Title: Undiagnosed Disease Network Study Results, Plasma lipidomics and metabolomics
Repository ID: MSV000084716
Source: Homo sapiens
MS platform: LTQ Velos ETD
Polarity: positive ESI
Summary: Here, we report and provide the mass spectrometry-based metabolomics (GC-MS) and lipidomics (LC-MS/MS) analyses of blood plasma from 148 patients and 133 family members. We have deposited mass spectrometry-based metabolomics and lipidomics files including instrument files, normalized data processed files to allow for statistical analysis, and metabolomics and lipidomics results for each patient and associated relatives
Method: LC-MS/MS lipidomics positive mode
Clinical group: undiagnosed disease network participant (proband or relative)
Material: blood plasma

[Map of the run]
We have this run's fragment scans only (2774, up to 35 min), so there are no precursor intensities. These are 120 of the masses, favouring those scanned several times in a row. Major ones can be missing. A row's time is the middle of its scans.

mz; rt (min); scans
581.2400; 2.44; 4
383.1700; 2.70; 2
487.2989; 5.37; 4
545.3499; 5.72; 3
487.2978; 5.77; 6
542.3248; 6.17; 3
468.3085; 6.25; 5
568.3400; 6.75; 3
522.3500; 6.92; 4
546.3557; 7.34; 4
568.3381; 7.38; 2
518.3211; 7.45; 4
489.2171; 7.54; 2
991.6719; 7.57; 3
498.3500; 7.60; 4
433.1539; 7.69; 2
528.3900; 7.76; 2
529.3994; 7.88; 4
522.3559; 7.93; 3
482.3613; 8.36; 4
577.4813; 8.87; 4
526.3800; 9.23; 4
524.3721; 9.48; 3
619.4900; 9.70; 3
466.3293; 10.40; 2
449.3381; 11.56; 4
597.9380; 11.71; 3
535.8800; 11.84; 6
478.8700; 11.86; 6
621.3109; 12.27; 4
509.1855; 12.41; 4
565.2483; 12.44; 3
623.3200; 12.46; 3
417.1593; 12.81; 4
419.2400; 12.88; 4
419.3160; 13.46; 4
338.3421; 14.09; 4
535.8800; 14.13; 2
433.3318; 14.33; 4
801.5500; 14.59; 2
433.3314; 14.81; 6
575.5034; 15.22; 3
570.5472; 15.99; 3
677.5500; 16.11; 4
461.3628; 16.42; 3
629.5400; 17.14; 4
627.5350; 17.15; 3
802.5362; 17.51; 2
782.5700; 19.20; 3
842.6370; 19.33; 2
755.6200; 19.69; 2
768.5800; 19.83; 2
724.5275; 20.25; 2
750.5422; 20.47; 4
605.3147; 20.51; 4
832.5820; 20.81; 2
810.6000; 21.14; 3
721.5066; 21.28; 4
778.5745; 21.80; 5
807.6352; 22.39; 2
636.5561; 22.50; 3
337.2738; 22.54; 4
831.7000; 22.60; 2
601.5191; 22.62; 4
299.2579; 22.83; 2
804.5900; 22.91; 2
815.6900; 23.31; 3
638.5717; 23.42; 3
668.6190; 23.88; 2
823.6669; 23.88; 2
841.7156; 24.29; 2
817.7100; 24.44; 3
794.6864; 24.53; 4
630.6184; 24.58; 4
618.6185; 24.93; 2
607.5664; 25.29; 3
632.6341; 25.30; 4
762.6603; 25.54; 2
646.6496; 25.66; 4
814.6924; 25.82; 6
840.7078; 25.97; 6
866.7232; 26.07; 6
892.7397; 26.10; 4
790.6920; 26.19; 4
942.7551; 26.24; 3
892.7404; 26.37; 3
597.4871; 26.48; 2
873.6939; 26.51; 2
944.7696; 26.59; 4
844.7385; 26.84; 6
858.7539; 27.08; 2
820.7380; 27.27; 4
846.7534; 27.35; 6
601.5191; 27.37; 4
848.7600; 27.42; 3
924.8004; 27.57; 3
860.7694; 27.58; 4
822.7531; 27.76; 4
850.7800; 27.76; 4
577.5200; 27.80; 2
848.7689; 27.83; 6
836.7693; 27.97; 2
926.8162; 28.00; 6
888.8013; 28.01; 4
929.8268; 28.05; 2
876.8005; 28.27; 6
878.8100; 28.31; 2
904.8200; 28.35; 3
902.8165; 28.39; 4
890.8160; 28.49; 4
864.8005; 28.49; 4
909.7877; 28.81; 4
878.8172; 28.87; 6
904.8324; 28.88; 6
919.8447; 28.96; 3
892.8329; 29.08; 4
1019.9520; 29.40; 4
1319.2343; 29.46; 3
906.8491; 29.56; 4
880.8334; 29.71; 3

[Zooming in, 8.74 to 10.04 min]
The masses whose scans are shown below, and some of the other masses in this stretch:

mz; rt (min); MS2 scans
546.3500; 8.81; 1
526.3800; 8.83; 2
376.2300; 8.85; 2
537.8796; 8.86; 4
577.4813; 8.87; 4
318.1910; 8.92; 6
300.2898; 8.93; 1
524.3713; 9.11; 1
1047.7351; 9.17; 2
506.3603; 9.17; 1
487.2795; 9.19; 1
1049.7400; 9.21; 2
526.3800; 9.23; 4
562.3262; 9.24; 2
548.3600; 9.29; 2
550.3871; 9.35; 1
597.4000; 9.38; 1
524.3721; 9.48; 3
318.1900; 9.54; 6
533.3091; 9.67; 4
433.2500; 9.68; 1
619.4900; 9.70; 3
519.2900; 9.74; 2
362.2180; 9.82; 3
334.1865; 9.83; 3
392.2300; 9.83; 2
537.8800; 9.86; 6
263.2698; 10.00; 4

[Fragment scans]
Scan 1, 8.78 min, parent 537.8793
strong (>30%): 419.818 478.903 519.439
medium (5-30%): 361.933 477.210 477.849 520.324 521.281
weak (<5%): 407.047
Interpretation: Reads as inorganic or metal-containing ion. This scan alone may not settle the call.

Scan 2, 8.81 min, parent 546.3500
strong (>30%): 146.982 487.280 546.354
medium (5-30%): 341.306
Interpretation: Probably LPC 18:0, C26H54NO7P, as [M+Na]+.
Annotated peaks:
  546.354 = C26H54NNaO7P+ (precursor)
  487.280 = C23H45NaO7P+ (C3H9N lost)
  341.306 = C21H41O3+
  146.982 = C2H5NaO4P+

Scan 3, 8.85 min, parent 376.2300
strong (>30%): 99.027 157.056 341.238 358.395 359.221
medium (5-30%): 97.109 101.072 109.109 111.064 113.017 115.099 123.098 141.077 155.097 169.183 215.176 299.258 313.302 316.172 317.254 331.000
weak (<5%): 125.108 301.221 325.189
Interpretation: By mass alone: 141.077 C5H9N4O+, 101.072 C4H9N2O+.

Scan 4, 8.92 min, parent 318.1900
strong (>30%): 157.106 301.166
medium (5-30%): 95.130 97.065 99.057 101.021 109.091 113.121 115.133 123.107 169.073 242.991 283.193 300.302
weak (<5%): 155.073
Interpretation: Ion C15H28NO6+, likely [M+NH4]+ of C15H24O6; structure open. This scan alone may not settle the call.
Annotated peaks:
  301.166 = C15H25O6+ (NH3 lost)
  97.065 = C6H9O+

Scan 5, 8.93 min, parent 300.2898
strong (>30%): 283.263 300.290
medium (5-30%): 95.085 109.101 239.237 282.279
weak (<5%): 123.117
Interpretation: Likely Palmitoylethanolamide, CCCCCCCCCCCCCCCC(=O)NCCO or a close isomer (C18H37NO2, [M+H]+). Likely class: Organonitrogen compounds.
Annotated peaks:
  300.290 = C18H38NO2+ (precursor)
  283.263 = C18H35O2+ (NH3 lost)
  282.279 = C18H36NO+ (H2O lost)
  239.237 = C16H31O+ (C2H7NO lost)
  123.117 = C9H15+
  109.101 = C8H13+
  95.085 = C7H11+

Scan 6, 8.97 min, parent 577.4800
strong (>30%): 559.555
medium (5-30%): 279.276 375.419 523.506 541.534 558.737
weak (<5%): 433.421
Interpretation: The ion is C36H65O5+. This scan alone may not settle the call. Some main peaks are unassigned, so the spectrum may be mixed.

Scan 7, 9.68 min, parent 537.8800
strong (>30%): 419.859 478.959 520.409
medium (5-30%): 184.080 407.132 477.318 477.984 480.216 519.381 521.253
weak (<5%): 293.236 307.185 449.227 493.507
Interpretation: Reads as inorganic or metal-containing ion. This scan alone may not settle the call.

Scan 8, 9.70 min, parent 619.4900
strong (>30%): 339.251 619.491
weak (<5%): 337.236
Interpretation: Ion formula probably C36H68NaO6+.
Annotated peaks:
  619.491 = C36H68NaO6+ (precursor)
  339.251 = C18H36NaO4+
  337.236 = C18H34NaO4+

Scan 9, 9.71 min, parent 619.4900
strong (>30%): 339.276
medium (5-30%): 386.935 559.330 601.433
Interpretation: Ion formula probably C36H68NaO6+. This scan alone may not settle the call.

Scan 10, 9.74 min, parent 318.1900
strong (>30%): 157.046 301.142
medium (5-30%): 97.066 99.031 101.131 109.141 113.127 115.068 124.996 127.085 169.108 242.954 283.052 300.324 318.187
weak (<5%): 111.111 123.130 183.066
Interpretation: The ion is C15H28NO6+. This scan alone may not settle the call. Some main peaks are unassigned, so the spectrum may be mixed.

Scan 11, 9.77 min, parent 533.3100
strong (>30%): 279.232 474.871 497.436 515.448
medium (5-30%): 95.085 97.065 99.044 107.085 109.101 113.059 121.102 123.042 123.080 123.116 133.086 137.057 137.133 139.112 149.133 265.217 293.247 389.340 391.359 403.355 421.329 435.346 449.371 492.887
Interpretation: Ion formula probably C30H45O8+. This scan alone may not settle the call.

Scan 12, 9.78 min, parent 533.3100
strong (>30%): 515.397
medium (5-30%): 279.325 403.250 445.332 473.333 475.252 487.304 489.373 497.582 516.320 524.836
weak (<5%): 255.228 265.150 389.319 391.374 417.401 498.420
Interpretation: Ion formula probably C30H45O8+. This scan alone may not settle the call. Some main peaks are unassigned, so the spectrum may be mixed.

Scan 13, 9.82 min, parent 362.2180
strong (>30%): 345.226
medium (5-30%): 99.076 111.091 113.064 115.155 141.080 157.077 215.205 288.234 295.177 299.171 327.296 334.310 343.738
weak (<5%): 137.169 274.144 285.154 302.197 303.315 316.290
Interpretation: Ion formula probably C17H32NO7+. This scan alone may not settle the call.

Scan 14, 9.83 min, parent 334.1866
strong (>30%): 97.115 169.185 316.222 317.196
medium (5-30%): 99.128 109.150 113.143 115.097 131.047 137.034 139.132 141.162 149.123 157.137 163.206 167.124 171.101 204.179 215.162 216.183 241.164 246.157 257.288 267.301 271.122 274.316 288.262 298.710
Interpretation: Ion formula probably C15H28NO7+. This scan alone may not settle the call.

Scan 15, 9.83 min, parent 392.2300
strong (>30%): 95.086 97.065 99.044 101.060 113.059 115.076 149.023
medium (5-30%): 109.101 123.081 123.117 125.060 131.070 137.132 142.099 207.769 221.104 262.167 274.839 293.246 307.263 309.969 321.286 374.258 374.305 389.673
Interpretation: Ion formula probably C18H34NO8+. This scan alone may not settle the call.
Annotated peaks:
  149.023 = C8H5O3+
  137.132 = C10H17+
  131.070 = C6H11O3+
  125.060 = C7H9O2+
  123.117 = C9H15+
  123.081 = C8H11O+
  115.076 = C6H11O2+
  113.059 = C6H9O2+
  109.101 = C8H13+
  101.060 = C5H9O2+
  99.044 = C5H7O2+
  97.065 = C6H9O+
  95.086 = C7H11+

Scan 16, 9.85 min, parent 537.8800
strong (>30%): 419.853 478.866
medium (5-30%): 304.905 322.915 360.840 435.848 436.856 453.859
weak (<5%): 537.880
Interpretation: Reads as inorganic or metal-containing ion.

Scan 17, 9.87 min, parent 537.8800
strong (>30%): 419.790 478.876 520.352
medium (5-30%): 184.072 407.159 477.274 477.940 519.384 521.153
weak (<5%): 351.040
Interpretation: Reads as inorganic or metal-containing ion. This scan alone may not settle the call.

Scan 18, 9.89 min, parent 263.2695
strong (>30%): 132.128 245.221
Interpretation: Ion formula probably C14H35N2O2+. This scan alone may not settle the call. Some main peaks are unassigned, so the spectrum may be mixed.

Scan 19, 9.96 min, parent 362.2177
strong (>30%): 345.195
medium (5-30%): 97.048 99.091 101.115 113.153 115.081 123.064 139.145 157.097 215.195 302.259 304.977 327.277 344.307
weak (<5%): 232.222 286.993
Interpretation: The ion is C17H32NO7+. This scan alone may not settle the call.

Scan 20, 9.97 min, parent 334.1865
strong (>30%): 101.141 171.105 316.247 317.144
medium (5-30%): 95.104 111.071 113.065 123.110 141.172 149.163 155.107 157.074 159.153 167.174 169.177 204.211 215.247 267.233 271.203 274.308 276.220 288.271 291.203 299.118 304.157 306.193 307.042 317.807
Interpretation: Ion formula probably C15H28NO7+. This scan alone may not settle the call.

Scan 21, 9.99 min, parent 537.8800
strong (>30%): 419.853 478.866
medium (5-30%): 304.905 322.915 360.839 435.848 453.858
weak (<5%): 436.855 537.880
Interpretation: Reads as inorganic or metal-containing ion.

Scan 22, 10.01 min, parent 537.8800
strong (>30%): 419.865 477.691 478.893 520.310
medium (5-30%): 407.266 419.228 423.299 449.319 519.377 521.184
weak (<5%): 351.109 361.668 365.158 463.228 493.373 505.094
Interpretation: Reads as inorganic or metal-containing ion. This scan alone may not settle the call.

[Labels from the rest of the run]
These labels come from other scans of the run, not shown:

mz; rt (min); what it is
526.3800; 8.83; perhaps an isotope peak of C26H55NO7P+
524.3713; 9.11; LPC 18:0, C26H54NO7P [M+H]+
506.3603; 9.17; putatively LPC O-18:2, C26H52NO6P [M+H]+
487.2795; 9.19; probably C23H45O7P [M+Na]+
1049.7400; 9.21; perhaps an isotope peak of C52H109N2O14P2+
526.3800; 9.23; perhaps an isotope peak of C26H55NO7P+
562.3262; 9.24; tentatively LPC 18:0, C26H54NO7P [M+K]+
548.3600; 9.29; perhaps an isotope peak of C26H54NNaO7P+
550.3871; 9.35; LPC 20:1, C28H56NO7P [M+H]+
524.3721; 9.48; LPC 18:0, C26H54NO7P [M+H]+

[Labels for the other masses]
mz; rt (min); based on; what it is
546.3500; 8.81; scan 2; likely LPC 18:0, C26H54NO7P [M+Na]+
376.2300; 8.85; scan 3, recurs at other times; no label (perhaps background, or a peak's tail)
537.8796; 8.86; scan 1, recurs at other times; probably an inorganic or metal-containing ion (perhaps background, or a peak's tail)
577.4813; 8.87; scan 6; probably C36H65O5+ (the spectrum may be mixed)
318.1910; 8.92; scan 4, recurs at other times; probably C15H24O6 [M+NH4]+ (perhaps background, or a peak's tail)
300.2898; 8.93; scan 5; likely Palmitoylethanolamide or an isomer, C18H37NO2 [M+H]+
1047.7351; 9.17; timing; probably [2M+H]+ of the molecule that gives 524.3713 (LPC 18:0)
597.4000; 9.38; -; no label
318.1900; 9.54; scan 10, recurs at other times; probably C15H28NO6+ (the spectrum may be mixed) (perhaps background, or a peak's tail)
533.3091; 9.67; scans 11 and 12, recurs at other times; tentatively C30H45O8+ (perhaps background, or a peak's tail)
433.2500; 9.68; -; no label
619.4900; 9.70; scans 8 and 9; tentatively C36H68NaO6+
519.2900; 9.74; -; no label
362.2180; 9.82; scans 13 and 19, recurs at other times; tentatively C17H32NO7+ (perhaps background, or a peak's tail)
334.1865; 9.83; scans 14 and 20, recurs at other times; tentatively C15H28NO7+ (perhaps background, or a peak's tail)
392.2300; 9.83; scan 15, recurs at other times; tentatively C18H34NO8+ (perhaps background, or a peak's tail)
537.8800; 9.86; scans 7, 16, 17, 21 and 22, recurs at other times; probably an inorganic or metal-containing ion (perhaps background, or a peak's tail)
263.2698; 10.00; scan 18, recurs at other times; tentatively C14H35N2O2+ (the spectrum may be mixed) (perhaps background, or a peak's tail)

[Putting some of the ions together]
- At 9.11 min, 2 masses probably come from one molecule, LPC 18:0 (C26H54NO7P): 524.3713 [M+H]+ and 1047.7351 [2M+H]+.